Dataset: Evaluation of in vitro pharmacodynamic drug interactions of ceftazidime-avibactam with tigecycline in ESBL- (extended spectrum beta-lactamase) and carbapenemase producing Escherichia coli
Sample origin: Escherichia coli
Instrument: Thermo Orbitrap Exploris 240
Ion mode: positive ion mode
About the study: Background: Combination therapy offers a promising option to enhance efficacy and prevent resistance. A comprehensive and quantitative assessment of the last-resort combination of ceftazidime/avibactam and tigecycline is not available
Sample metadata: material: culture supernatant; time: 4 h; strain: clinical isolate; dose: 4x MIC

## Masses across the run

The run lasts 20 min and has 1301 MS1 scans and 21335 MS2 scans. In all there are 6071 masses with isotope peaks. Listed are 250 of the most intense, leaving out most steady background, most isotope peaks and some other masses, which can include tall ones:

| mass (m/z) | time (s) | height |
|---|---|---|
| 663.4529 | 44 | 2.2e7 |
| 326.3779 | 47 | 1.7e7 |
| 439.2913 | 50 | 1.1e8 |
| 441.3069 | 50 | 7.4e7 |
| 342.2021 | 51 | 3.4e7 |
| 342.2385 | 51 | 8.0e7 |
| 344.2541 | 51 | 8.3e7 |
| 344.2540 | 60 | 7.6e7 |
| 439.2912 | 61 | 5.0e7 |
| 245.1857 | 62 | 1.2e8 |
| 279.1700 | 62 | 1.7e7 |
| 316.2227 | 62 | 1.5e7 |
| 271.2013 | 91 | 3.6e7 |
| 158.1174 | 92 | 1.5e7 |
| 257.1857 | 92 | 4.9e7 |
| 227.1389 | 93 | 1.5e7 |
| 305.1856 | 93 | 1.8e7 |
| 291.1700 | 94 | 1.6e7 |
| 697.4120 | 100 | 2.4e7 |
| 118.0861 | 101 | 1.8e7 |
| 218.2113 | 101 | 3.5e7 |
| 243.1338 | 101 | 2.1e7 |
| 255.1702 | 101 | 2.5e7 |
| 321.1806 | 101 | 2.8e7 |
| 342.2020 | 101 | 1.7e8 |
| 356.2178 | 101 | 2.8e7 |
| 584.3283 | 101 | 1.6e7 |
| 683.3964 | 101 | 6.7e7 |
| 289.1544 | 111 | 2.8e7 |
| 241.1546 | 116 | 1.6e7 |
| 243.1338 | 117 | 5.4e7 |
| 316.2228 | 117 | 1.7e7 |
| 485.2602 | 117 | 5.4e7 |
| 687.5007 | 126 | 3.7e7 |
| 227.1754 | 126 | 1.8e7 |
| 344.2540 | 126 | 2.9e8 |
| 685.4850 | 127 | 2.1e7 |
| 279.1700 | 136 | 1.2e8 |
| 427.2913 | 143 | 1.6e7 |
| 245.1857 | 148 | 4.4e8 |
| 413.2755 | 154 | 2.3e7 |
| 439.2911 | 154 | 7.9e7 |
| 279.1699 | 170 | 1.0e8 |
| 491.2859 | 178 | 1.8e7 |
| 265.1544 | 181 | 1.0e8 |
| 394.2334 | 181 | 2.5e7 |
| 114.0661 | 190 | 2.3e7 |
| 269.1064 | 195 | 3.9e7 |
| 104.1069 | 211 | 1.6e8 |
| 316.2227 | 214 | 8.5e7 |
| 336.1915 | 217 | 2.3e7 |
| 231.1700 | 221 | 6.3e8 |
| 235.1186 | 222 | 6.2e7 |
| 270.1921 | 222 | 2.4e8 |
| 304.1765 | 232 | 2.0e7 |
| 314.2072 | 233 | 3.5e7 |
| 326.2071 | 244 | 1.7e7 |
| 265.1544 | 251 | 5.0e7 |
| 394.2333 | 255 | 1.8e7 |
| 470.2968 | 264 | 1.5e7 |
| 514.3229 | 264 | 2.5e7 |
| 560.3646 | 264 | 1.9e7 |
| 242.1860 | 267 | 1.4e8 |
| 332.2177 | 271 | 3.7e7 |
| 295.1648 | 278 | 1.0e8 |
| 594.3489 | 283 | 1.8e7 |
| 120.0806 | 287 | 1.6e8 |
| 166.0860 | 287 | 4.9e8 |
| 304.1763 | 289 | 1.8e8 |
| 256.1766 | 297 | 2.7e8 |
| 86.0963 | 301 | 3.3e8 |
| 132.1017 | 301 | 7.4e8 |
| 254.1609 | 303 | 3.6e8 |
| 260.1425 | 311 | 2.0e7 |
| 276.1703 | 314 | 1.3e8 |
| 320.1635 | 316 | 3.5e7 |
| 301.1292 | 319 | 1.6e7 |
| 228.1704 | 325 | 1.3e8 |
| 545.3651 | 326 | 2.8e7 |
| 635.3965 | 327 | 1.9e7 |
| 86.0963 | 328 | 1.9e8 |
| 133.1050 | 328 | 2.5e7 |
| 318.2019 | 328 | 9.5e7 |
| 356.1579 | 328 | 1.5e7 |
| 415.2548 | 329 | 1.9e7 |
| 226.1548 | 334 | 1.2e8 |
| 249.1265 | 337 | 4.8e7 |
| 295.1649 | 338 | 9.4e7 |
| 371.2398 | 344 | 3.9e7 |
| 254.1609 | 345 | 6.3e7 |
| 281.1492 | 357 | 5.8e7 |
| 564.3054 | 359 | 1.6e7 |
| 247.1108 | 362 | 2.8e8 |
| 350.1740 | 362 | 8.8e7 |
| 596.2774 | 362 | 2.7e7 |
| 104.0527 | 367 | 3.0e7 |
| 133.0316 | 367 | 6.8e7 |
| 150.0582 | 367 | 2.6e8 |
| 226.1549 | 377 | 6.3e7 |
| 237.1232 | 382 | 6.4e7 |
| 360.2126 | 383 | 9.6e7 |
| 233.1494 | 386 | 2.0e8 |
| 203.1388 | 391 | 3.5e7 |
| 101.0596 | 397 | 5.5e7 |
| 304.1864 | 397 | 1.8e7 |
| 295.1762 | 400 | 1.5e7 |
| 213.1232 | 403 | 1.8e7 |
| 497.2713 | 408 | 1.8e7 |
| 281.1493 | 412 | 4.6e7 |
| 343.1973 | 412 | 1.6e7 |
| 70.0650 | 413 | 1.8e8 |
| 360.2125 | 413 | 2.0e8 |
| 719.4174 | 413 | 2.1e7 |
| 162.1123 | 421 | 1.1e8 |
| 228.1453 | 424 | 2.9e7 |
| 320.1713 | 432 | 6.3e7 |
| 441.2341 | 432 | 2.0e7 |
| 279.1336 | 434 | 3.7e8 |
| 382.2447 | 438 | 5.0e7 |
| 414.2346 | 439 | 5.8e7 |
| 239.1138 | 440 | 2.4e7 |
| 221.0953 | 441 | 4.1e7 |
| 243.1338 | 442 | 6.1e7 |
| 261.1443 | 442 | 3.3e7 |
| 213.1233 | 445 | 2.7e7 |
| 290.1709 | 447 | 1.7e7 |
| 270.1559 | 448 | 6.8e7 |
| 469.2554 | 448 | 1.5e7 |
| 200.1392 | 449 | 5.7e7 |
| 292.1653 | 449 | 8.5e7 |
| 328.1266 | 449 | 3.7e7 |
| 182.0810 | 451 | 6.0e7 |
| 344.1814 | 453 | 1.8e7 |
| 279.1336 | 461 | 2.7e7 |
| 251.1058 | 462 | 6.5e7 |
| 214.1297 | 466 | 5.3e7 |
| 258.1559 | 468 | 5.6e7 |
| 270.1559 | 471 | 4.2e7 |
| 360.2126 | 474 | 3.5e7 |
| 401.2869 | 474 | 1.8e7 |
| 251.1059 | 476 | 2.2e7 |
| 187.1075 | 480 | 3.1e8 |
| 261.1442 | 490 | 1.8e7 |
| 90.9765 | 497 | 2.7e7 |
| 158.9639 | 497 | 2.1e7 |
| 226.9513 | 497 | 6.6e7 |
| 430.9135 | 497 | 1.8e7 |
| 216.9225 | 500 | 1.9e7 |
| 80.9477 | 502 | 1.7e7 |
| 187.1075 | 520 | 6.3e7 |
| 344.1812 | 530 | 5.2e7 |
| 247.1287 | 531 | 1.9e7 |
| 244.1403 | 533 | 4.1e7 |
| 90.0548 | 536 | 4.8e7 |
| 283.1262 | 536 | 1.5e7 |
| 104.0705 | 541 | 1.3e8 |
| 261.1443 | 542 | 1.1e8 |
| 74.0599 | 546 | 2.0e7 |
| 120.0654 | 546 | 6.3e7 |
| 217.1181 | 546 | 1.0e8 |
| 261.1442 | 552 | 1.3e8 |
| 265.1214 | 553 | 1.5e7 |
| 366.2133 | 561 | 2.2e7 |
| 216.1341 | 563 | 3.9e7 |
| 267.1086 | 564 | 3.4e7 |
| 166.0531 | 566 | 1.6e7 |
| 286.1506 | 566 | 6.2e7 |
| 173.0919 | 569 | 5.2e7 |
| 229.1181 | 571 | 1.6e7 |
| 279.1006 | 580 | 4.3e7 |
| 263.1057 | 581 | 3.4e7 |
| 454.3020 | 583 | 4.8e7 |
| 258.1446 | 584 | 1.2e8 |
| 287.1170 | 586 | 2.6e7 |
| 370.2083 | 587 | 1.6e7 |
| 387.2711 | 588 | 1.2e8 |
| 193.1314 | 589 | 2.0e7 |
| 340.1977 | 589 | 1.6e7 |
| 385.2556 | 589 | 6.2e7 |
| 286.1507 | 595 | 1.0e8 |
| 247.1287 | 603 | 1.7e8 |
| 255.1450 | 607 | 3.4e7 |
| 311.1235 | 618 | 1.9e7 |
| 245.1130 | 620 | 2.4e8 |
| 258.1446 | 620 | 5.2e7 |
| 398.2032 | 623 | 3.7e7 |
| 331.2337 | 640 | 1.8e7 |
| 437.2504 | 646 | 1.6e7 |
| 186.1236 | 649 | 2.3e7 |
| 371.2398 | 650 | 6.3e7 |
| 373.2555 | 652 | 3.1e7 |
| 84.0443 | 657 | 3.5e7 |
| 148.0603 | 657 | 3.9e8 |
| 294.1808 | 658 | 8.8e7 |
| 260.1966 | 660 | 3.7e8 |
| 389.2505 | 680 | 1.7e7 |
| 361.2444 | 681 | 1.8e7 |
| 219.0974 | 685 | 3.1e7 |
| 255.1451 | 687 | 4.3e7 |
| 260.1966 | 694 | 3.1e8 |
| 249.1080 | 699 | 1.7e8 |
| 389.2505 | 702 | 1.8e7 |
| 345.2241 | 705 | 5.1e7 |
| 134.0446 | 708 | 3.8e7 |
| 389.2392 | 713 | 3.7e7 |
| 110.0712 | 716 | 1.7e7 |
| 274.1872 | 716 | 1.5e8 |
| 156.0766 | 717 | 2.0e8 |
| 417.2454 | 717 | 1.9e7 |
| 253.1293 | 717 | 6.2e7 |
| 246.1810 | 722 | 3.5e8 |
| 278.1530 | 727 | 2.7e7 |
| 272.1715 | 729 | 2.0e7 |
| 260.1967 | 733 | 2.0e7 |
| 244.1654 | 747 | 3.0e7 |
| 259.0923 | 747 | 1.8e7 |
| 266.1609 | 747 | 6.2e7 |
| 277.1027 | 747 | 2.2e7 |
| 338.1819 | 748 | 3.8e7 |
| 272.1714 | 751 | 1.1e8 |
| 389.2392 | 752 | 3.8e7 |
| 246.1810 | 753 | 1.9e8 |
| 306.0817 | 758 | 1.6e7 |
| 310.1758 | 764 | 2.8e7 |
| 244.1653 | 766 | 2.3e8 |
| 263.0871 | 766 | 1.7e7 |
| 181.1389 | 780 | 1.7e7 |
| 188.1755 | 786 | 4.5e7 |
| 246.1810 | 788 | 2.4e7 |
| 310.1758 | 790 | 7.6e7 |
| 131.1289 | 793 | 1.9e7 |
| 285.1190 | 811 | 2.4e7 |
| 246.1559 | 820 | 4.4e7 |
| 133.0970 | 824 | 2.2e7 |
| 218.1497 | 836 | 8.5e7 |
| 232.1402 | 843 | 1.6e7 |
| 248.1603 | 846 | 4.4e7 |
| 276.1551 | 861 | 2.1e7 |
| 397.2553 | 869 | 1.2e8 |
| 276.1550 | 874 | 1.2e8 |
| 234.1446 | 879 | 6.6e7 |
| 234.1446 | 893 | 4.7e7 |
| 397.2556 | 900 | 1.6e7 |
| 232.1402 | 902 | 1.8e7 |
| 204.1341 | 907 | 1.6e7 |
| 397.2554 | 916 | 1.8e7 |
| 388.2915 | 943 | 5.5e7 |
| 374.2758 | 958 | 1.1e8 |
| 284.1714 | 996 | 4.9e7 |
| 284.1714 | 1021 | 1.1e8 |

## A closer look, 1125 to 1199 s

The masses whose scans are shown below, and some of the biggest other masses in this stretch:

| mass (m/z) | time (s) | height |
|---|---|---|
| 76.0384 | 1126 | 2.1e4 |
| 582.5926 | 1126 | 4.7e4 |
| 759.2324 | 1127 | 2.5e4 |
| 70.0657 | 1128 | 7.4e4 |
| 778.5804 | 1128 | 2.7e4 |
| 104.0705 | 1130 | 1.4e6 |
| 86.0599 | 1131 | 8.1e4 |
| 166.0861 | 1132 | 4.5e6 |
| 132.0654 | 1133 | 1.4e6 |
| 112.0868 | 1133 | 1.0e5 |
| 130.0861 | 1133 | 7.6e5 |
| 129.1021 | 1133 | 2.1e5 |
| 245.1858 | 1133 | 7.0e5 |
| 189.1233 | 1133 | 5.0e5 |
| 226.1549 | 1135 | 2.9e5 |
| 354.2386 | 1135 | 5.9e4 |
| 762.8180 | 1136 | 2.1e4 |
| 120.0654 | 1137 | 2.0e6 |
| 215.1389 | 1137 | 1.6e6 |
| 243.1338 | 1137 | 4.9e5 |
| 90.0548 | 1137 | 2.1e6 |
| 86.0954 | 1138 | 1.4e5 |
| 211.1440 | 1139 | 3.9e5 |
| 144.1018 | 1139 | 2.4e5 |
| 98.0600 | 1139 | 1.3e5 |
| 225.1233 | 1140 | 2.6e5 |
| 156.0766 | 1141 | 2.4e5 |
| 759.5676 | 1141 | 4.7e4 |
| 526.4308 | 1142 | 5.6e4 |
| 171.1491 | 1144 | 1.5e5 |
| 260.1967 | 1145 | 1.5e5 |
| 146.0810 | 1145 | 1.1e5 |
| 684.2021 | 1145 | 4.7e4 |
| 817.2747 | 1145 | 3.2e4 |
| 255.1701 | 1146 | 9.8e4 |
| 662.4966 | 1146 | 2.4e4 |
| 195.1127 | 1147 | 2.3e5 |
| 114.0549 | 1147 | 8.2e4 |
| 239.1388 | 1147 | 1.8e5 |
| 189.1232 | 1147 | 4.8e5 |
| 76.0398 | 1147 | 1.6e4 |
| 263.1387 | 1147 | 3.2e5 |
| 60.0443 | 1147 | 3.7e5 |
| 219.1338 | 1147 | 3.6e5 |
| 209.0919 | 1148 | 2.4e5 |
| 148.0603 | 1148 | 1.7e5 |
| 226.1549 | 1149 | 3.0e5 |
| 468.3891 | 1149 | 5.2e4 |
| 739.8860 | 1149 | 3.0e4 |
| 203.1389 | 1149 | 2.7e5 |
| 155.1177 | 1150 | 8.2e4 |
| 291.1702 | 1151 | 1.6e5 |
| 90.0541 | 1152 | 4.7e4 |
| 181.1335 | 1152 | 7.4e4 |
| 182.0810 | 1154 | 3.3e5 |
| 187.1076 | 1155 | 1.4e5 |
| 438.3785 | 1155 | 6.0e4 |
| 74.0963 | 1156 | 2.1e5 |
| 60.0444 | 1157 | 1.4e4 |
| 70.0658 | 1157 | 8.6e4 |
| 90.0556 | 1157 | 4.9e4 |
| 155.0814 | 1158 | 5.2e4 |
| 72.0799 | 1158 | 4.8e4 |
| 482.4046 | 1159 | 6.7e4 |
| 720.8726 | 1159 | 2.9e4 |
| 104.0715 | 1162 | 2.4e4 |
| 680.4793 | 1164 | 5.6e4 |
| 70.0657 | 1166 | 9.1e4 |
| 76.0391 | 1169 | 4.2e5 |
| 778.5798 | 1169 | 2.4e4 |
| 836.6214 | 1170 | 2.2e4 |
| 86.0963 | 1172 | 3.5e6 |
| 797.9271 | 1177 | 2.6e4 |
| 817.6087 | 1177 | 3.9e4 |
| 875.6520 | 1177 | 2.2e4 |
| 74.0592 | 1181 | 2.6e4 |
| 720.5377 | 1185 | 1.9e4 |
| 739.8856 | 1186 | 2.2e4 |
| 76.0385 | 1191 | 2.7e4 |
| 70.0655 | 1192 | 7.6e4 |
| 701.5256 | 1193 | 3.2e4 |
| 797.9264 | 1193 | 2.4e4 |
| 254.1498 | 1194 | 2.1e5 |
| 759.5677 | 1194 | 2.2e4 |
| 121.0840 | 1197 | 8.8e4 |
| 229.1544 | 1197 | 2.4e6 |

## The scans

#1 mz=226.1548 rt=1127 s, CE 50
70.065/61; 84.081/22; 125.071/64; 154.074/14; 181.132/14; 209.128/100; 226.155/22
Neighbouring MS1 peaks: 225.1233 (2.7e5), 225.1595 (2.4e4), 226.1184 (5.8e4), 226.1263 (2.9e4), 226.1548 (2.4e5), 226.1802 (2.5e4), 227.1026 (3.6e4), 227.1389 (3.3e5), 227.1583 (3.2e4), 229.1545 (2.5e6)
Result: Ion C11H20N3O2+, likely [M+H]+ of C11H19N3O2; structure open. Likely class: Carboxylic acids and derivatives.
Peak formulas, by exact mass:
  70.065 C4H8N+
  84.081 C5H10N+
  125.071 C6H9N2O+
  154.074 C7H10N2O2+•
  209.128 C11H17N2O2+
  226.155 C11H20N3O2+ precursor

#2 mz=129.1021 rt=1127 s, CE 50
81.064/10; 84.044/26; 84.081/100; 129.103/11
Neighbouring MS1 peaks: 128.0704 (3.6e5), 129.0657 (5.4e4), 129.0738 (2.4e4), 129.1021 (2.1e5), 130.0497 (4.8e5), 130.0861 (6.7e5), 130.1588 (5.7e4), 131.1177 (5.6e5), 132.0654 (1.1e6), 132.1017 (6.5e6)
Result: Ion C6H13N2O+, likely [M+H]+ of C6H12N2O; structure open. Likely class: Carboxylic acids and derivatives.
Ranked candidates for C6H12N2O [M+H]+:
  NC1CCCCNC1=O, p=0.18
  other, p=0.82
Peak formulas, by exact mass:
  84.044 C4H6NO+
  84.081 C5H10N+
  129.103 C6H13N2O+ precursor

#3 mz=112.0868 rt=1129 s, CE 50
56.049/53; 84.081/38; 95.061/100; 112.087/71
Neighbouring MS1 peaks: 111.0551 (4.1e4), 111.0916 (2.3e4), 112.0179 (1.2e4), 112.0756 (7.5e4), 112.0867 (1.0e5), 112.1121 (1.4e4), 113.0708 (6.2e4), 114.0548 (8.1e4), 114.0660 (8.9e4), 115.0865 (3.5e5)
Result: Ion C5H10N3+, likely [M+H]+ of C5H9N3; structure open.
Ranked candidates for C5H9N3 [M+H]+:
  Betazole, NCCc1ccn[nH]1, p=0.14
  other, p=0.86
Peak formulas, by exact mass:
  56.049 C3H6N+
  95.061 C5H7N2+
  112.087 C5H10N3+ precursor

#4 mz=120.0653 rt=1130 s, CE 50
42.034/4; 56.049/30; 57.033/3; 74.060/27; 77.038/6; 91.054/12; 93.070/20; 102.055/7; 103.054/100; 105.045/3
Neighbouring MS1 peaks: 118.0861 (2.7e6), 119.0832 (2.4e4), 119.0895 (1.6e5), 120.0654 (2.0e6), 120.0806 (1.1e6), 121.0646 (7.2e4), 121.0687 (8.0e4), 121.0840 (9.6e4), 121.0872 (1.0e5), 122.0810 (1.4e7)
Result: Ion formula C4H10NO3+; adduct and structure open.

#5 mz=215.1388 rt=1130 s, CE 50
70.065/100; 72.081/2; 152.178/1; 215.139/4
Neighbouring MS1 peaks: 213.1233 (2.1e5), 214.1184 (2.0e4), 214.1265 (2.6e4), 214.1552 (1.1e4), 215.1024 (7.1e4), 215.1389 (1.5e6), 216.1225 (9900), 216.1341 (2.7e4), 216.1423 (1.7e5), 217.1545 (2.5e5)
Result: Best ion formula, uncertain: C10H19N2O3+. Likely class: Carboxylic acids and derivatives.
Ranked candidates for C10H18N2O3 [M+H]+:
  H-Pro-Val-OH, CC(C)C(NC(=O)C1CCCN1)C(=O)O, p=0.10
  other, p=0.90
Peak formulas, by exact mass:
  70.065 C4H8N+
  215.139 C10H19N2O3+ precursor

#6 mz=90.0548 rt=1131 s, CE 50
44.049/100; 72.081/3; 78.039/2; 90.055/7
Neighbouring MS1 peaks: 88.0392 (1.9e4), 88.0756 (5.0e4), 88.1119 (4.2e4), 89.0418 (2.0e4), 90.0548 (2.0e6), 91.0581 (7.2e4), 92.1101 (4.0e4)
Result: Ion C3H8NO2+, likely [M+H]+ of C3H7NO2; structure open.
Ranked candidates for C3H7NO2 [M+H]+:
  Alanine, CC(N)C(=O)O, p=0.34
  other, p=0.66
Peak formulas, by exact mass:
  44.049 C2H6N+
  90.055 C3H8NO2+ precursor

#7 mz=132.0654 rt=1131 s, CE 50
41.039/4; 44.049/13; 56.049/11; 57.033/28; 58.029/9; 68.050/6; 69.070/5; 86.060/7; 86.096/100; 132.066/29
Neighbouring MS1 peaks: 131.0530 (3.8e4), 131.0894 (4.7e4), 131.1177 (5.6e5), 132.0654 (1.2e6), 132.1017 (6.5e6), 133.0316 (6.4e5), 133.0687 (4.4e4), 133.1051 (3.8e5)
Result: Ion formula C5H10NO3+; adduct and structure open. Some main peaks are unassigned, so the spectrum may be mixed. The spectrum may be mixed.

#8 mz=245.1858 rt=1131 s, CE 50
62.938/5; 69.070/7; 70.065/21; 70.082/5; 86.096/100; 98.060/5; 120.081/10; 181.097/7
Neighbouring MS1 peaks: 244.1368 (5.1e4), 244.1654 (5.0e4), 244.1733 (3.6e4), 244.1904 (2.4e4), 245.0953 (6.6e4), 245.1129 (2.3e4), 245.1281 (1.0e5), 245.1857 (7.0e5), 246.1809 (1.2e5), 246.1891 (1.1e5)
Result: [M+H]+ of C12H24N2O3; a weak lead is H-Leu-Ile-OH, CCC(C)C(NC(=O)C(N)CC(C)C)C(=O)O or something close to it. Likely class: Carboxylic acids and derivatives.
Peak formulas, by exact mass:
  69.070 C5H9+
  70.065 C4H8N+
  86.096 C5H12N+
  98.060 C5H8NO+
  120.081 C8H10N+

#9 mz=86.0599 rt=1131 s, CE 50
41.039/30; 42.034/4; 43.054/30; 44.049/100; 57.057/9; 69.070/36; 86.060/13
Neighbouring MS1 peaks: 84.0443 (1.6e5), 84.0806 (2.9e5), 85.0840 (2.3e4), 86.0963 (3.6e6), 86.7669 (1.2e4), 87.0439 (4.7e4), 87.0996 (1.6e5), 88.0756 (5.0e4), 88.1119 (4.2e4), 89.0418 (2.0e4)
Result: Ion C4H8NO+, likely [M+H]+ of C4H7NO; structure open. The spectrum may be mixed.
Ranked candidates for C4H7NO [M+H]+:
  pyrrolidin-3-one, O=C1CCNC1, p=0.10
  2-methylazetidin-3-one, CC1NCC1=O, p=0.03
  other, p=0.87
Peak formulas, by exact mass:
  41.039 C3H5+
  43.054 C3H7+
  44.049 C2H6N+
  86.060 C4H8NO+ precursor

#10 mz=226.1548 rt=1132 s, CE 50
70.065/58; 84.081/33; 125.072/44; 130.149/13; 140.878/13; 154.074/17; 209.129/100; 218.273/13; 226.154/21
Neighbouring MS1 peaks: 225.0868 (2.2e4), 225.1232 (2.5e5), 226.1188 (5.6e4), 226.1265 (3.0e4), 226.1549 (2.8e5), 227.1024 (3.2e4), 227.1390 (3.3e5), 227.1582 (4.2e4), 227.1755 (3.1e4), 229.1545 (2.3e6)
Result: Ion C11H20N3O2+, likely [M+H]+ of C11H19N3O2; structure open. Likely class: Carboxylic acids and derivatives.
Peak formulas, by exact mass:
  70.065 C4H8N+
  84.081 C5H10N+
  125.072 C6H9N2O+
  154.074 C7H10N2O2+•
  209.129 C11H17N2O2+
  226.154 C11H20N3O2+ precursor

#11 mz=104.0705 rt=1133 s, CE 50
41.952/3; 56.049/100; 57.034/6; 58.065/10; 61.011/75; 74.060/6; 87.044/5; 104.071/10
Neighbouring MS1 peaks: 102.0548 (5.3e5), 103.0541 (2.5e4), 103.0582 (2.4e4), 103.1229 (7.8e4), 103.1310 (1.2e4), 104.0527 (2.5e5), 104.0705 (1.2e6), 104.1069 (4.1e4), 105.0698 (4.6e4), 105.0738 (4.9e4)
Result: Ion C4H10NO2+, likely [M+H]+ of C4H9NO2; structure open.
Ranked candidates for C4H9NO2 [M+H]+:
  (3-aminooxetan-3-yl)methanol, NC1(CO)COC1, p=0.11
  other, p=0.89
Peak formulas, by exact mass:
  56.049 C3H6N+
  57.034 C3H5O+
  58.065 C3H8N+
  74.060 C3H8NO+
  87.044 C4H7O2+
  104.071 C4H10NO2+ precursor

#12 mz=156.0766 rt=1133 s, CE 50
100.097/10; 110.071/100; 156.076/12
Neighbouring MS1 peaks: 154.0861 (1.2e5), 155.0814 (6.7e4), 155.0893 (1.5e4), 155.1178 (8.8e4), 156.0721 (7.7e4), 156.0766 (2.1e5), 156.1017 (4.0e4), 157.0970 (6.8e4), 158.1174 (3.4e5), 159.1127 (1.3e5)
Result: Likely histidine, NC(Cc1c[nH]cn1)C(=O)O (C6H9N3O2, [M+H]+). A better scan would help confirm this.
Ranked candidates for C6H9N3O2 [M+H]+:
  histidine, NC(Cc1c[nH]cn1)C(=O)O, p=0.88
  other, p=0.12
Peak formulas, by exact mass:
  110.071 C5H8N3+ histidine immonium
  156.076 C6H10N3O2+ precursor

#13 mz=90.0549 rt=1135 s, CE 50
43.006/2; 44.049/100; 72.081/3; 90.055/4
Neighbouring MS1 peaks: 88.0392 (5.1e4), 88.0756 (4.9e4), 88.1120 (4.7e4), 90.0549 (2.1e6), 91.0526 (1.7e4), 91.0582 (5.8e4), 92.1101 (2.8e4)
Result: Ion formula C3H8NO2+; adduct and structure open.
Ranked candidates for C3H7NO2 [M+H]+:
  Alanine, CC(N)C(=O)O, p=0.05
  Sarcosine, CNCC(=O)O, p=0.04
  beta-Alanine, NCCC(=O)O, p=0.03
  other, p=0.88
Peak formulas, by exact mass:
  44.049 C2H6N+
  90.055 C3H8NO2+ precursor

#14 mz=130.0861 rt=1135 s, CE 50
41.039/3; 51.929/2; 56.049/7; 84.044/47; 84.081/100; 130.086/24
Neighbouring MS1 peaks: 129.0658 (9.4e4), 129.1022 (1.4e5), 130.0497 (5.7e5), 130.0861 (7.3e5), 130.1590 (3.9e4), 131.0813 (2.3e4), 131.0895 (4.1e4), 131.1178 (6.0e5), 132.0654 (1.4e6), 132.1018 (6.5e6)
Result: Ion formula C6H12NO2+; adduct and structure open. Likely class: Carboxylic acids and derivatives. Possibly formed in the source.
Peak formulas, by exact mass:
  56.049 C3H6N+
  84.044 C4H6NO+
  84.081 C5H10N+
  130.086 C6H12NO2+ precursor

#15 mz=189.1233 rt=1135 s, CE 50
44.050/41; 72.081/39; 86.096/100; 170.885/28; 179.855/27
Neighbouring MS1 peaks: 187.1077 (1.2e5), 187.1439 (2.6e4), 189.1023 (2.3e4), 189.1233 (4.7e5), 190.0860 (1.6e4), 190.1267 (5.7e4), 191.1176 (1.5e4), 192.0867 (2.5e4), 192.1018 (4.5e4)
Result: Ion C8H17N2O3+, likely [M+H]+ of C8H16N2O3; structure open. Likely class: Carboxylic acids and derivatives.
Ranked candidates for C8H16N2O3 [M+H]+:
  Gly-Ile, CCC(C)C(NC(=O)CN)C(=O)O, p=0.16
  other, p=0.84
Peak formulas, by exact mass:
  44.050 C2H6N+
  72.081 C4H10N+
  86.096 C5H12N+

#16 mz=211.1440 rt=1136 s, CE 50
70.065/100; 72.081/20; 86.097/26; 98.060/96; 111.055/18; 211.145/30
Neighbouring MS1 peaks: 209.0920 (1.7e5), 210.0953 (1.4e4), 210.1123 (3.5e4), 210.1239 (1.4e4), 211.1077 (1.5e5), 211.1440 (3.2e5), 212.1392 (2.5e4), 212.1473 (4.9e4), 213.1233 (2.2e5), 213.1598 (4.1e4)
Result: Ion formula C11H19N2O2+; adduct and structure open. Likely class: Carboxylic acids and derivatives.
Peak formulas, by exact mass:
  70.065 C4H8N+
  72.081 C4H10N+
  86.097 C5H12N+
  98.060 C5H8NO+
  111.055 C5H7N2O+
  211.145 C11H19N2O2+ precursor

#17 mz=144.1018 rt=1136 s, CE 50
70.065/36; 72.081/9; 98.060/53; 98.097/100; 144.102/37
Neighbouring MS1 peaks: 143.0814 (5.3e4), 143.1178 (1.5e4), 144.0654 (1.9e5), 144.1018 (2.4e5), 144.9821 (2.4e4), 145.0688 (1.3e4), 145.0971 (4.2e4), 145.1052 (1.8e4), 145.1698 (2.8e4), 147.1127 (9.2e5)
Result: Ion formula C7H14NO2+; adduct and structure open. Likely class: Carboxylic acids and derivatives.
Peak formulas, by exact mass:
  70.065 C4H8N+
  72.081 C4H10N+
  98.060 C5H8NO+
  98.097 C6H12N+
  144.102 C7H14NO2+ precursor

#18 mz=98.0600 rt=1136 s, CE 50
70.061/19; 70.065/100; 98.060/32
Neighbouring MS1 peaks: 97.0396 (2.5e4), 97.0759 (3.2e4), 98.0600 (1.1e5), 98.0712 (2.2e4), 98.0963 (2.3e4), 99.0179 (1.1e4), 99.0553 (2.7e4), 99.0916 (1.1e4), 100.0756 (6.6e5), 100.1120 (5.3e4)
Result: Ion formula C5H8NO+; adduct and structure open.
Peak formulas, by exact mass:
  70.065 C4H8N+
  98.060 C5H8NO+ precursor

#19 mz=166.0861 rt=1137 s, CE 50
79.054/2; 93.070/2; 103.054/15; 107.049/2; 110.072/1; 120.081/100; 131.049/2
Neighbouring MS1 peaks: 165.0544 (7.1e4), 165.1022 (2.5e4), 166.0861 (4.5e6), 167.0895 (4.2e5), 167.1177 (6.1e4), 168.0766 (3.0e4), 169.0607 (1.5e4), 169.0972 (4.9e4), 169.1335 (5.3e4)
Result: Neutral formula C9H11NO2 ([M+H]+); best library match Phenylalanine, SMILES NC(Cc1ccccc1)C(=O)O. Regioisomers cannot be ruled out by MS2. Belongs to Organic acids and derivatives > Carboxylic acids and derivatives.
Peak formulas, by exact mass:
  79.054 C6H7+
  93.070 C7H9+
  103.054 C8H7+
  107.049 C7H7O+
  120.081 C8H10N+
  131.049 C9H7O+

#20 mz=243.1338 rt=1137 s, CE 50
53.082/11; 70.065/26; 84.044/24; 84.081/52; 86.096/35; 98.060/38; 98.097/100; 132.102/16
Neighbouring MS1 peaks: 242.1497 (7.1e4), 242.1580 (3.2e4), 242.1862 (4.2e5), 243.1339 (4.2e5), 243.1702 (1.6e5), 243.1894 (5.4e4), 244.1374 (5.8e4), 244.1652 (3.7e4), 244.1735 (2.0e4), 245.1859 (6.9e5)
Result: Ion formula C11H19N2O4+; adduct and structure open.
Peak formulas, by exact mass:
  70.065 C4H8N+
  84.044 C4H6NO+
  84.081 C5H10N+
  86.096 C5H12N+
  98.060 C5H8NO+
  98.097 C6H12N+
  132.102 C6H14NO2+

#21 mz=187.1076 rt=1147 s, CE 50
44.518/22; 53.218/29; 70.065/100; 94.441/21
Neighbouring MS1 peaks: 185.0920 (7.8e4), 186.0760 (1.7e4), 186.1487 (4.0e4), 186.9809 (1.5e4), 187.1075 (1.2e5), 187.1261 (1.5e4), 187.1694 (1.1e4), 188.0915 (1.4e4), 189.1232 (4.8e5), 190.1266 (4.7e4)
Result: Ion C8H15N2O3+, likely [M+H]+ of C8H14N2O3; structure open. A better scan would help confirm this.
Peak formulas, by exact mass:
  70.065 C4H8N+

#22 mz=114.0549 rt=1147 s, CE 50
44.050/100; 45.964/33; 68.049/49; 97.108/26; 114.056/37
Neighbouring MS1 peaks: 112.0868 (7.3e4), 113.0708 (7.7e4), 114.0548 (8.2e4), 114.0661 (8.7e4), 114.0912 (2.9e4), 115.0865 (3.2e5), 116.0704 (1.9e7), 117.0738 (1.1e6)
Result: Ion C5H8NO2+, likely [M+H]+ of C5H7NO2; structure open. The spectrum may be mixed.
Ranked candidates:
  1-Pyrroline-5-carboxylic acid, O=C(O)C1CCC=N1 as [M+H]+, p=0.07
  4-hydroxyproline, O=C(O)C1CC(O)CN1 as [M+H-H2O]+, p=0.04
  other, p=0.89
Peak formulas, by exact mass:
  44.050 C2H6N+
  68.049 C4H6N+
  114.056 C5H8NO2+ precursor

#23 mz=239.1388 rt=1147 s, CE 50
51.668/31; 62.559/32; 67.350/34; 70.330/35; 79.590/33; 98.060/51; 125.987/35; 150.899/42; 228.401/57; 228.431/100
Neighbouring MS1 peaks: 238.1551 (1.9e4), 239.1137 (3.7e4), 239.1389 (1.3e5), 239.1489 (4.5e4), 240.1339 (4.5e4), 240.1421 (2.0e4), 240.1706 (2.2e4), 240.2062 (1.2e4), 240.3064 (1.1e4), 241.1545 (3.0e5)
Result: Best ion formula, uncertain: C12H19N2O3+. Some main peaks are unassigned, so the spectrum may be mixed.

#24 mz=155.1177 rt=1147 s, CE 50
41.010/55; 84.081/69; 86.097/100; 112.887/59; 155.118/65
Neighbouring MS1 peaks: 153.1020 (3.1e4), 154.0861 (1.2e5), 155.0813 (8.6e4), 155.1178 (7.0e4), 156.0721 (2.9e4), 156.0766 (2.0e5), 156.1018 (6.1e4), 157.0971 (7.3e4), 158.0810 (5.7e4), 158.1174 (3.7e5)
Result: Ion C8H15N2O+, likely [M+H]+ of C8H14N2O; structure open. The spectrum may be mixed.
Peak formulas, by exact mass:
  84.081 C5H10N+
  86.097 C5H12N+
  155.118 C8H15N2O+ precursor

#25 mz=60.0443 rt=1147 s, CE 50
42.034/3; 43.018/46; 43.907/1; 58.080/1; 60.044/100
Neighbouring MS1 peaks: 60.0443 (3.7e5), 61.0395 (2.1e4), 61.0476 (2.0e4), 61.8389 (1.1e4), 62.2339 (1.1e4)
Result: Ion formula C2H6NO+; adduct and structure open. Possibly formed in the source.
Peak formulas, by exact mass:
  42.034 C2H4N+
  43.018 C2H3O+
  60.044 C2H6NO+ precursor

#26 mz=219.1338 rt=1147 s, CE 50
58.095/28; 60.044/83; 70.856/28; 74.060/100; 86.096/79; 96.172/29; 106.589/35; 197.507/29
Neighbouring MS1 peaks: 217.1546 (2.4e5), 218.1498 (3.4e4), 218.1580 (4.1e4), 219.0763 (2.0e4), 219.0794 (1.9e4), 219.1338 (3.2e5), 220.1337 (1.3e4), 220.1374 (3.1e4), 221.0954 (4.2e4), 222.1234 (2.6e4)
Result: [M+H]+ of C9H18N2O4; a weak lead is Serylleucine, CC(C)CC(NC(=O)C(N)CO)C(=O)O or something close to it.
Ranked candidates for C9H18N2O4 [M+H]+:
  Serylleucine, CC(C)CC(NC(=O)C(N)CO)C(=O)O, p=0.46
  other, p=0.54
Peak formulas, by exact mass:
  60.044 C2H6NO+
  74.060 C3H8NO+
  86.096 C5H12N+

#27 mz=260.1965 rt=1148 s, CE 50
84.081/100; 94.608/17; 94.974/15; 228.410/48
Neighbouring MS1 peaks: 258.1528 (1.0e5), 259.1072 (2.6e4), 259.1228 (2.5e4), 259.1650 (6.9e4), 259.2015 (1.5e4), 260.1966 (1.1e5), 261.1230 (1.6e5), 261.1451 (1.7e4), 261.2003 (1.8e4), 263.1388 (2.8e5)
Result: Ion C12H26N3O3+, likely [M+H]+ of C12H25N3O3; structure open. A better scan would help confirm this.
Ranked candidates for C12H25N3O3 [M+H]+:
  leucyllysine, CC(C)CC(N)C(=O)NC(CCCCN)C(=O)O, p=0.09
  2-amino-6-[(2-amino-4-methylpentanoyl)amino]hexanoic acid, CC(C)CC(N)C(=O)NCCCCC(N)C(=O)O, p=0.05
  other, p=0.86
Peak formulas, by exact mass:
  84.081 C5H10N+

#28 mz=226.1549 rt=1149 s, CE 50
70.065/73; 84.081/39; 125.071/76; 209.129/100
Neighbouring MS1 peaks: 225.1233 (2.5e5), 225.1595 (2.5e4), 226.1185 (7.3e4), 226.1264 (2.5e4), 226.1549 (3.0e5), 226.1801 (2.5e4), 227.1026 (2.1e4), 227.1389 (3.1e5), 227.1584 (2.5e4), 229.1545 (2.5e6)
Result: Ion C11H20N3O2+, likely [M+H]+ of C11H19N3O2; structure open. Likely class: Carboxylic acids and derivatives.
Peak formulas, by exact mass:
  70.065 C4H8N+
  84.081 C5H10N+
  125.071 C6H9N2O+
  209.129 C11H17N2O2+

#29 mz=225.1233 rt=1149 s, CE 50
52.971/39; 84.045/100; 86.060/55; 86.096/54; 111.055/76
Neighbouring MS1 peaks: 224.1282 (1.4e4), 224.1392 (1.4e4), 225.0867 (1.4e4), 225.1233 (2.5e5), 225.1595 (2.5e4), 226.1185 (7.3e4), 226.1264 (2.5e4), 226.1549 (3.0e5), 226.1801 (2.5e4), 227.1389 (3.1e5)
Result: Best ion formula, uncertain: C11H17N2O3+.
Peak formulas, by exact mass:
  84.045 C4H6NO+
  86.060 C4H8NO+
  86.096 C5H12N+
  111.055 C5H7N2O+

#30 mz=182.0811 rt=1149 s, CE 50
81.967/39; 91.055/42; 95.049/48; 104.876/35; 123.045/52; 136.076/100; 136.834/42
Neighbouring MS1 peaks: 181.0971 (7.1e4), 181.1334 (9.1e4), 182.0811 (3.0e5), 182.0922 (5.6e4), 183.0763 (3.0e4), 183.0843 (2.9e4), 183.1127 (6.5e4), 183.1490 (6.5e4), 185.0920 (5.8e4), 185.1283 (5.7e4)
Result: Tentatively Tyrosine, NC(Cc1ccc(O)cc1)C(=O)O (C9H11NO3, [M+H]+).
Ranked candidates for C9H11NO3 [M+H]+:
  Tyrosine, NC(Cc1ccc(O)cc1)C(=O)O, p=0.52
  other, p=0.48
Peak formulas, by exact mass:
  91.055 C7H7+
  95.049 C6H7O+
  123.045 C7H7O2+
  136.076 C8H10NO+

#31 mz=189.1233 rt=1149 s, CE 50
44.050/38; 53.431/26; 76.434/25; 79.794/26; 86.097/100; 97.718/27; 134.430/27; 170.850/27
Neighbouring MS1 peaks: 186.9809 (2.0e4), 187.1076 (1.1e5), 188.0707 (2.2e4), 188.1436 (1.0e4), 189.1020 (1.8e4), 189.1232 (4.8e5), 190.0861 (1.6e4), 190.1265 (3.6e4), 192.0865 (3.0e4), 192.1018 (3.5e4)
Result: Ion C8H17N2O3+, likely [M+H]+ of C8H16N2O3; structure open. Some main peaks are unassigned, so the spectrum may be mixed.

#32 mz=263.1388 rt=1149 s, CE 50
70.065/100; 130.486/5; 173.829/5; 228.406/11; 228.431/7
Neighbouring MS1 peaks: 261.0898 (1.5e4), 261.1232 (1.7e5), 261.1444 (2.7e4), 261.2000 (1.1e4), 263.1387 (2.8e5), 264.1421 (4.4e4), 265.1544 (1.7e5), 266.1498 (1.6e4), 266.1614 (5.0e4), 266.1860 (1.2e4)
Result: Ion C14H19N2O3+, likely [M+H]+ of C14H18N2O3; structure open. A better scan would help confirm this.
Ranked candidates for C14H18N2O3 [M+H]+:
  Prolylyphenylalanine, O=C(O)C(Cc1ccccc1)NC(=O)C1CCCN1, p=0.29
  other, p=0.71
Peak formulas, by exact mass:
  70.065 C4H8N+

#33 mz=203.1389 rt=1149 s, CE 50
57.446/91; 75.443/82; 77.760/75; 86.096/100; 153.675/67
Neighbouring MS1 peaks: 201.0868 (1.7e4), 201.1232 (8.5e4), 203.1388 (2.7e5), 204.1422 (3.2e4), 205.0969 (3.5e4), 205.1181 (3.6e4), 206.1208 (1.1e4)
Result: Ion formula C9H19N2O3+; adduct and structure open. A better scan would help confirm this. Some main peaks are unassigned, so the spectrum may be mixed.

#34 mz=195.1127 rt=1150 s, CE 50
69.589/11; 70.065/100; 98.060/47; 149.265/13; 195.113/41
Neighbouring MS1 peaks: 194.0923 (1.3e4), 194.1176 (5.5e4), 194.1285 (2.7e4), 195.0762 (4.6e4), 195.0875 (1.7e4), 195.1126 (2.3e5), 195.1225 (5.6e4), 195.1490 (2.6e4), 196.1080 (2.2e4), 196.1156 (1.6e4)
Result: [M+H]+ of C10H14N2O2; a weak lead is O=C1C2CCCN2C(=O)C2CCCN12 or something close to it.
Ranked candidates for C10H14N2O2 [M+H]+:
  O=C1C2CCCN2C(=O)C2CCCN12, p=0.29
  other, p=0.71
Peak formulas, by exact mass:
  70.065 C4H8N+
  98.060 C5H8NO+
  195.113 C10H15N2O2+ precursor

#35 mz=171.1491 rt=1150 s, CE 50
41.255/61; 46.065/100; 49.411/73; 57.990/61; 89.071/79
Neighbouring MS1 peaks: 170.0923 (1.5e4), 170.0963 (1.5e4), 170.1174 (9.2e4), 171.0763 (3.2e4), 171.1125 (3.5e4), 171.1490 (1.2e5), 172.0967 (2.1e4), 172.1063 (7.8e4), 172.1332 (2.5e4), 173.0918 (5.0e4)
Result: Ion C9H19N2O+, likely [M+H]+ of C9H18N2O; structure open. Some main peaks are unassigned, so the spectrum may be mixed.

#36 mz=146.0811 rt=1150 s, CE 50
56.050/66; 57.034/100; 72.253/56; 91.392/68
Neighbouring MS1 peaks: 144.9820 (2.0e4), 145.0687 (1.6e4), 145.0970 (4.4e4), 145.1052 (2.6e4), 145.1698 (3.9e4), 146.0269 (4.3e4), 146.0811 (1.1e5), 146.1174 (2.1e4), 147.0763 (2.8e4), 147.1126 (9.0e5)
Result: Ion formula C6H12NO3+; adduct and structure open.
Peak formulas, by exact mass:
  56.050 C3H6N+
  57.034 C3H5O+

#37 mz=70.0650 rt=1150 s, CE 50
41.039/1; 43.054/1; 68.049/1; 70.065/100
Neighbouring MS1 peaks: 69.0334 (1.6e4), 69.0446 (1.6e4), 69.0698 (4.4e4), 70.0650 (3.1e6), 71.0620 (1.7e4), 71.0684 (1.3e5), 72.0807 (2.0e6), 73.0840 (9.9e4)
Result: Ion formula C4H8N+; adduct and structure open.
Peak formulas, by exact mass:
  41.039 C3H5+
  43.054 C3H7+
  70.065 C4H8N+ precursor

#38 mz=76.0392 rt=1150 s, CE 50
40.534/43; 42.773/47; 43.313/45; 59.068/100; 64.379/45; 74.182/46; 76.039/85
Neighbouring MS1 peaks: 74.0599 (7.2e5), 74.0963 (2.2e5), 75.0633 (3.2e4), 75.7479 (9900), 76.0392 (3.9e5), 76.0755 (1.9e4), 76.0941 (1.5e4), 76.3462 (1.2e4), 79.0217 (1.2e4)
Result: Best ion formula, uncertain: C2H6NO2+. A better scan would help confirm this. Some main peaks are unassigned, so the spectrum may be mixed.

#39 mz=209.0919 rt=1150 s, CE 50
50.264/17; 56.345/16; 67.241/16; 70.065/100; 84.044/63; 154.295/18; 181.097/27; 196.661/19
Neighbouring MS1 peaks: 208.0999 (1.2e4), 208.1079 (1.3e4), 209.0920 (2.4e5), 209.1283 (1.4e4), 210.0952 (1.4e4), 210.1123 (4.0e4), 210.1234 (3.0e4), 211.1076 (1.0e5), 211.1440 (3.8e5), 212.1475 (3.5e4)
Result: Ion formula C10H13N2O3+; adduct and structure open. Likely class: Carboxylic acids and derivatives.
Ranked candidates:
  1,7-diazatricyclo[7.3.0.03,7]dodecane-2,6,8-trione, O=C1C2CCC(=O)N2C(=O)C2CCCN12 as [M+H]+, p=0.21
  Cyclo(Pro-Glu), O=C(O)CCC1NC(=O)C2CCCN2C1=O as [M+H-H2O]+, p=0.10
  PyroGlu-Pro, O=C1CCC(C(=O)N2CCCC2C(=O)O)N1 as [M+H-H2O]+, p=0.06
  other, p=0.63
Peak formulas, by exact mass:
  70.065 C4H8N+
  84.044 C4H6NO+
  181.097 C9H13N2O2+

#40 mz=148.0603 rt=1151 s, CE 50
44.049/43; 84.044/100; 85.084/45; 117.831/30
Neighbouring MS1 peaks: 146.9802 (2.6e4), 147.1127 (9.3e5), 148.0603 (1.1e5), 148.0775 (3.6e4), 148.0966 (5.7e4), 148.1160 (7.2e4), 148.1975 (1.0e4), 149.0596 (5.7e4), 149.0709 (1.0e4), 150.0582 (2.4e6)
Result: Ion C5H10NO4+, likely [M+H]+ of C5H9NO4; structure open. The spectrum may be mixed.
Ranked candidates for C5H9NO4 [M+H]+:
  glutamic acid, NC(CCC(=O)O)C(=O)O, p=0.43
  4-Hydroxyglutamate semialdehyde, NC(CC(O)C=O)C(=O)O, p=0.03
  other, p=0.54
Peak formulas, by exact mass:
  44.049 C2H6N+
  84.044 C4H6NO+

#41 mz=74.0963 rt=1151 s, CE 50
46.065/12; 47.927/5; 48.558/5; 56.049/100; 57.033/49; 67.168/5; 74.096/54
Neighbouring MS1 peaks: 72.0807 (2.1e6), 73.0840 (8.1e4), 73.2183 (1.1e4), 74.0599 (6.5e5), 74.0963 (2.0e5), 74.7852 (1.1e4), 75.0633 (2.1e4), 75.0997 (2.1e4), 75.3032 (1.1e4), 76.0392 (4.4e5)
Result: Best ion formula, uncertain: C4H12N+. The spectrum may be mixed.

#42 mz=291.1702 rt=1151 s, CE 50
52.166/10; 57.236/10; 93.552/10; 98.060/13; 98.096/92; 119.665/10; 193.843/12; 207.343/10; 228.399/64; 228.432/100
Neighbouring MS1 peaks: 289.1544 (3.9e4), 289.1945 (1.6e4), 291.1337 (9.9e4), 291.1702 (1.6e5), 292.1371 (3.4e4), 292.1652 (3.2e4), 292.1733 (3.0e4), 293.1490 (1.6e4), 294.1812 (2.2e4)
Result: Ion C16H23N2O3+, likely [M+H]+ of C16H22N2O3; structure open. Some main peaks are unassigned, so the spectrum may be mixed.

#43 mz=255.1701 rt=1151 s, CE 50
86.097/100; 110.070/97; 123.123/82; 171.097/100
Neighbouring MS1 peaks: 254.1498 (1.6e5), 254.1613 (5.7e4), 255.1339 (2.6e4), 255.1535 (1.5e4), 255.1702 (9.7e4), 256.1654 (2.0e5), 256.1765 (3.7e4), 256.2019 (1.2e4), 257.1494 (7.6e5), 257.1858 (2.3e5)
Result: Best ion formula, uncertain: C13H23N2O3+. A better scan would help confirm this. Some main peaks are unassigned, so the spectrum may be mixed.

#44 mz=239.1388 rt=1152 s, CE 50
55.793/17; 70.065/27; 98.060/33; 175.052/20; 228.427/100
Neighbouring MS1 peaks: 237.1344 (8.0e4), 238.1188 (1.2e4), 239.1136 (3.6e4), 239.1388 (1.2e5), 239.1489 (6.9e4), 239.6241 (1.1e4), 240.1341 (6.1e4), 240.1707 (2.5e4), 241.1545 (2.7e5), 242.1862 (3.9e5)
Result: Ion C12H19N2O3+, likely [M+H]+ of C12H18N2O3; structure open. Some main peaks are unassigned, so the spectrum may be mixed.

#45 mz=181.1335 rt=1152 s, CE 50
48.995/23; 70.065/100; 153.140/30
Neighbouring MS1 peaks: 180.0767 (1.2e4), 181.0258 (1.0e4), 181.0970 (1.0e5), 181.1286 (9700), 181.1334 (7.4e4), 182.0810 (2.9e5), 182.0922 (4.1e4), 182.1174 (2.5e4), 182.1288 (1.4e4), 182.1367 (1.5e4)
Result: Ion C10H17N2O+, likely [M+H]+ of C10H16N2O; structure open. A better scan would help confirm this. The spectrum may be mixed.
Ranked candidates for C10H16N2O [M+H]+:
  Smipine, O=CN1CCCCC1C1=NCCC1, p=0.14
  2-(3,4-dihydro-2H-pyrrol-4-yl)piperidine-1-carbaldehyde, O=CN1CCCCC1C1C=NCC1, p=0.06
  other, p=0.80
Peak formulas, by exact mass:
  70.065 C4H8N+

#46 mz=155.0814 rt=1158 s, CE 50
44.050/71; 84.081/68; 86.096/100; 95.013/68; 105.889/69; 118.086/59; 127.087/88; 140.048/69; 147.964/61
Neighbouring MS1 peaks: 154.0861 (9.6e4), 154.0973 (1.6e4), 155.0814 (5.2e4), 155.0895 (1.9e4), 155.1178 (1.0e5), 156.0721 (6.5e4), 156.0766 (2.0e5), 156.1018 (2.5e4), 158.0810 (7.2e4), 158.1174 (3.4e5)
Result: Best ion formula, uncertain: C7H11N2O2+. The spectrum may be mixed.

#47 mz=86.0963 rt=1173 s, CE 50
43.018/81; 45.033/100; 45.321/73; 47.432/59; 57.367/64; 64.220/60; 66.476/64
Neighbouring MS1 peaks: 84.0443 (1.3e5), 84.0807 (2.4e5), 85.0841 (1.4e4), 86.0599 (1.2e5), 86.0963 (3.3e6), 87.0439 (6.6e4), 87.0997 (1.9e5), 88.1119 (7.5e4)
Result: Best ion formula, uncertain: C5H12N+. A better scan would help confirm this. Some main peaks are unassigned, so the spectrum may be mixed.

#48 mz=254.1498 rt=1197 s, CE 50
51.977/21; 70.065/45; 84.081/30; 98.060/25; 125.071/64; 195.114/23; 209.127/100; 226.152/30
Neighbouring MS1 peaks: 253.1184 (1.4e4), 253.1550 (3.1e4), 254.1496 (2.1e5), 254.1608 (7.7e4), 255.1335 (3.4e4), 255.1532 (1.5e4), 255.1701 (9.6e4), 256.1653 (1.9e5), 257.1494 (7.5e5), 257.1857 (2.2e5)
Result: Ion formula C12H20N3O3+; adduct and structure open.
Peak formulas, by exact mass:
  70.065 C4H8N+
  84.081 C5H10N+
  98.060 C5H8NO+
  125.071 C6H9N2O+
  195.114 C10H15N2O2+

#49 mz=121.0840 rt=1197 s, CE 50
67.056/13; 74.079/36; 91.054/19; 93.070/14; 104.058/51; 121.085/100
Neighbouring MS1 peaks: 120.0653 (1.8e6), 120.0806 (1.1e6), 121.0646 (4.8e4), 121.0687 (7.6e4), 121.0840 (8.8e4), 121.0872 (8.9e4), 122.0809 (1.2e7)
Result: Ion formula C8H10N+; adduct and structure open. The selected precursor is its M+1 isotope peak. The spectrum may be mixed.

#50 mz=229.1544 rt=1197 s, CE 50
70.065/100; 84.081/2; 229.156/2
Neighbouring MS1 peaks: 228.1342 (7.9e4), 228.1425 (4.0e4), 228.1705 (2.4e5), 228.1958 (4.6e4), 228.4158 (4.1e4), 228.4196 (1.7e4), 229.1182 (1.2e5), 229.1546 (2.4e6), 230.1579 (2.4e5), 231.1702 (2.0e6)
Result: Ion C11H21N2O3+, likely [M+H]+ of C11H20N2O3; structure open.
Ranked candidates for C11H20N2O3 [M+H]+:
  Pro-ile, CCC(C)C(NC(=O)C1CCCN1)C(=O)O, p=0.13
  other, p=0.87
Peak formulas, by exact mass:
  70.065 C4H8N+
  229.156 C11H21N2O3+ precursor

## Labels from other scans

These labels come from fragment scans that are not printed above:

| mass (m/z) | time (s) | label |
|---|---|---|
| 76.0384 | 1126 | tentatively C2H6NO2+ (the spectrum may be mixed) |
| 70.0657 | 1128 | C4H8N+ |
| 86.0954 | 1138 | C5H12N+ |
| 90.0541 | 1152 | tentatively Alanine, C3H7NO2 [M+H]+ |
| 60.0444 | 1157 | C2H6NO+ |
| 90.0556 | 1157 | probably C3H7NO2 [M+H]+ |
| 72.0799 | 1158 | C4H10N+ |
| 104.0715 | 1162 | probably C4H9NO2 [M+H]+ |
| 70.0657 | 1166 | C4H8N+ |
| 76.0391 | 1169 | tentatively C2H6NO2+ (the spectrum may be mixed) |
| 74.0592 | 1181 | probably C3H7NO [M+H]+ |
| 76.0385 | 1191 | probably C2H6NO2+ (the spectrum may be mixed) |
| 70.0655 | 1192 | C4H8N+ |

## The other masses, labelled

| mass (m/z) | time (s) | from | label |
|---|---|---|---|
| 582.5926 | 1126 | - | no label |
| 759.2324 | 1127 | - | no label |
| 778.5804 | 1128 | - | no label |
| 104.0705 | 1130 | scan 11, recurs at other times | probably C4H9NO2 [M+H]+ (perhaps background, or a peak's tail) |
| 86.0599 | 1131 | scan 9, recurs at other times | probably C4H7NO [M+H]+ (the spectrum may be mixed) (perhaps background, or a peak's tail) |
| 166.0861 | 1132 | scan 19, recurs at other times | putatively Phenylalanine, C9H11NO2 [M+H]+ (perhaps background, or a peak's tail) |
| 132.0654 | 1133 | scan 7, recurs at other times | probably C5H10NO3+ (the spectrum may be mixed) (perhaps background, or a peak's tail) |
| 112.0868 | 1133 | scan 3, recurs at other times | probably C5H9N3 [M+H]+ (perhaps background, or a peak's tail) |
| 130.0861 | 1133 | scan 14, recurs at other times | C6H12NO2+ (perhaps background, or a peak's tail) |
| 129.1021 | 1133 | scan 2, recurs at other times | probably C6H12N2O [M+H]+ (perhaps background, or a peak's tail) |
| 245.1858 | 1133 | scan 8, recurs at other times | tentatively H-Leu-Ile-OH or an isomer, C12H24N2O3 [M+H]+ (perhaps background, or a peak's tail) |
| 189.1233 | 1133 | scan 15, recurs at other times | probably C8H16N2O3 [M+H]+ (perhaps background, or a peak's tail) |
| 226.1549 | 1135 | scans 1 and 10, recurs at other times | probably C11H19N3O2 [M+H]+ (perhaps background, or a peak's tail) |
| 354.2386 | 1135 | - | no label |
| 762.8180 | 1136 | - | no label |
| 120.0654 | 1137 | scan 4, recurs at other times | probably C4H10NO3+ (perhaps background, or a peak's tail) |
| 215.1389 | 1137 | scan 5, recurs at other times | tentatively C10H19N2O3+ (perhaps background, or a peak's tail) |
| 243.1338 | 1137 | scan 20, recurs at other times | C11H19N2O4+ (perhaps background, or a peak's tail) |
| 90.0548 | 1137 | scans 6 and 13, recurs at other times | probably C3H7NO2 [M+H]+ (perhaps background, or a peak's tail) |
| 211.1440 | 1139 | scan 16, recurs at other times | C11H19N2O2+ (perhaps background, or a peak's tail) |
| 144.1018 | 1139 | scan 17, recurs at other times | C7H14NO2+ (perhaps background, or a peak's tail) |
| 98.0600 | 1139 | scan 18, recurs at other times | C5H8NO+ (perhaps background, or a peak's tail) |
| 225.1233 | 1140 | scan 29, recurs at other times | tentatively C11H17N2O3+ (perhaps background, or a peak's tail) |
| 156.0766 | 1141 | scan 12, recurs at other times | likely histidine, C6H9N3O2 [M+H]+ (perhaps background, or a peak's tail) |
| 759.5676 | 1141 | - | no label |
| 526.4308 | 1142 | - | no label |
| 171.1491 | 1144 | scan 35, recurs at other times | probably C9H18N2O [M+H]+ (the spectrum may be mixed) (perhaps background, or a peak's tail) |
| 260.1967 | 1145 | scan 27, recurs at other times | probably C12H25N3O3 [M+H]+ (perhaps background, or a peak's tail) |
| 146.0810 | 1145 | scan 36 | C6H12NO3+ |
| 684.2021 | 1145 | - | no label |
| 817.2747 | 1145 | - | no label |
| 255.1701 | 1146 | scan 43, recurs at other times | tentatively C13H23N2O3+ (the spectrum may be mixed) (perhaps background, or a peak's tail) |
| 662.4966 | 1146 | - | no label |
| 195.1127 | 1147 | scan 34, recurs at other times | tentatively O=C1C2CCCN2C(=O)C2CCCN12 or an isomer, C10H14N2O2 [M+H]+ (perhaps background, or a peak's tail) |
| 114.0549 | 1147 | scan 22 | probably C5H7NO2 [M+H]+ (the spectrum may be mixed) |
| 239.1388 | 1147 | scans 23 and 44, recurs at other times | probably C12H18N2O3 [M+H]+ (the spectrum may be mixed) (perhaps background, or a peak's tail) |
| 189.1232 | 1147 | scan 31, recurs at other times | probably C8H16N2O3 [M+H]+ (the spectrum may be mixed) (perhaps background, or a peak's tail) |
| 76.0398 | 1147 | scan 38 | tentatively C2H6NO2+ (the spectrum may be mixed) |
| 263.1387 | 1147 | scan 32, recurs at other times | probably C14H18N2O3 [M+H]+ (perhaps background, or a peak's tail) |
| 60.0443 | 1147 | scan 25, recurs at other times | C2H6NO+ (perhaps background, or a peak's tail) |
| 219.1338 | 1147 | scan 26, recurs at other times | tentatively Serylleucine or an isomer, C9H18N2O4 [M+H]+ (perhaps background, or a peak's tail) |
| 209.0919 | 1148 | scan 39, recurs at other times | C10H13N2O3+ (perhaps background, or a peak's tail) |
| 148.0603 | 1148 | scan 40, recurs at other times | probably C5H9NO4 [M+H]+ (the spectrum may be mixed) (perhaps background, or a peak's tail) |
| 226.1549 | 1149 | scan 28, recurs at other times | probably C11H19N3O2 [M+H]+ (perhaps background, or a peak's tail) |
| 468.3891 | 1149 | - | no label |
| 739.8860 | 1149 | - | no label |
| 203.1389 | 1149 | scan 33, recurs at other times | probably C9H19N2O3+ (the spectrum may be mixed) (perhaps background, or a peak's tail) |
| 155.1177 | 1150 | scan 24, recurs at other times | probably C8H14N2O [M+H]+ (the spectrum may be mixed) (perhaps background, or a peak's tail) |
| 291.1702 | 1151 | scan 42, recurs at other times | probably C16H22N2O3 [M+H]+ (the spectrum may be mixed) (perhaps background, or a peak's tail) |
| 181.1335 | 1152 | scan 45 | probably C10H16N2O [M+H]+ (the spectrum may be mixed) |
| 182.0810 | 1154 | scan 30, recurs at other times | tentatively Tyrosine, C9H11NO3 [M+H]+ (perhaps background, or a peak's tail) |
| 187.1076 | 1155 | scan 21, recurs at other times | probably C8H14N2O3 [M+H]+ (perhaps background, or a peak's tail) |
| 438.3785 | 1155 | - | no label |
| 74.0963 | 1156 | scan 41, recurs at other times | tentatively C4H12N+ (the spectrum may be mixed) (perhaps background, or a peak's tail) |
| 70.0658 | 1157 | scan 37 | C4H8N+ |
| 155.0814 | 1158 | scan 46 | tentatively C7H11N2O2+ (the spectrum may be mixed) |
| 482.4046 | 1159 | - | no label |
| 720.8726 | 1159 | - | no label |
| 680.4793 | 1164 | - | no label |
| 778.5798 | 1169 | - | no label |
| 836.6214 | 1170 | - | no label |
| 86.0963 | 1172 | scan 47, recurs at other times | tentatively C5H12N+ (the spectrum may be mixed) (perhaps background, or a peak's tail) |
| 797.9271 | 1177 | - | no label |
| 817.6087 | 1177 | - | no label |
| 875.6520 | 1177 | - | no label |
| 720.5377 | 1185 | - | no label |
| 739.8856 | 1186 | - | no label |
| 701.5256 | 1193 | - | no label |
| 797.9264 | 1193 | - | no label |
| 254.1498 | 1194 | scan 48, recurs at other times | C12H20N3O3+ (perhaps background, or a peak's tail) |
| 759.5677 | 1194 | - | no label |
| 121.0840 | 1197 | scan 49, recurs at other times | perhaps an isotope peak of C8H10N+ (perhaps background, or a peak's tail) |
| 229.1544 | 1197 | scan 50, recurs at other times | probably C11H20N2O3 [M+H]+ (perhaps background, or a peak's tail) |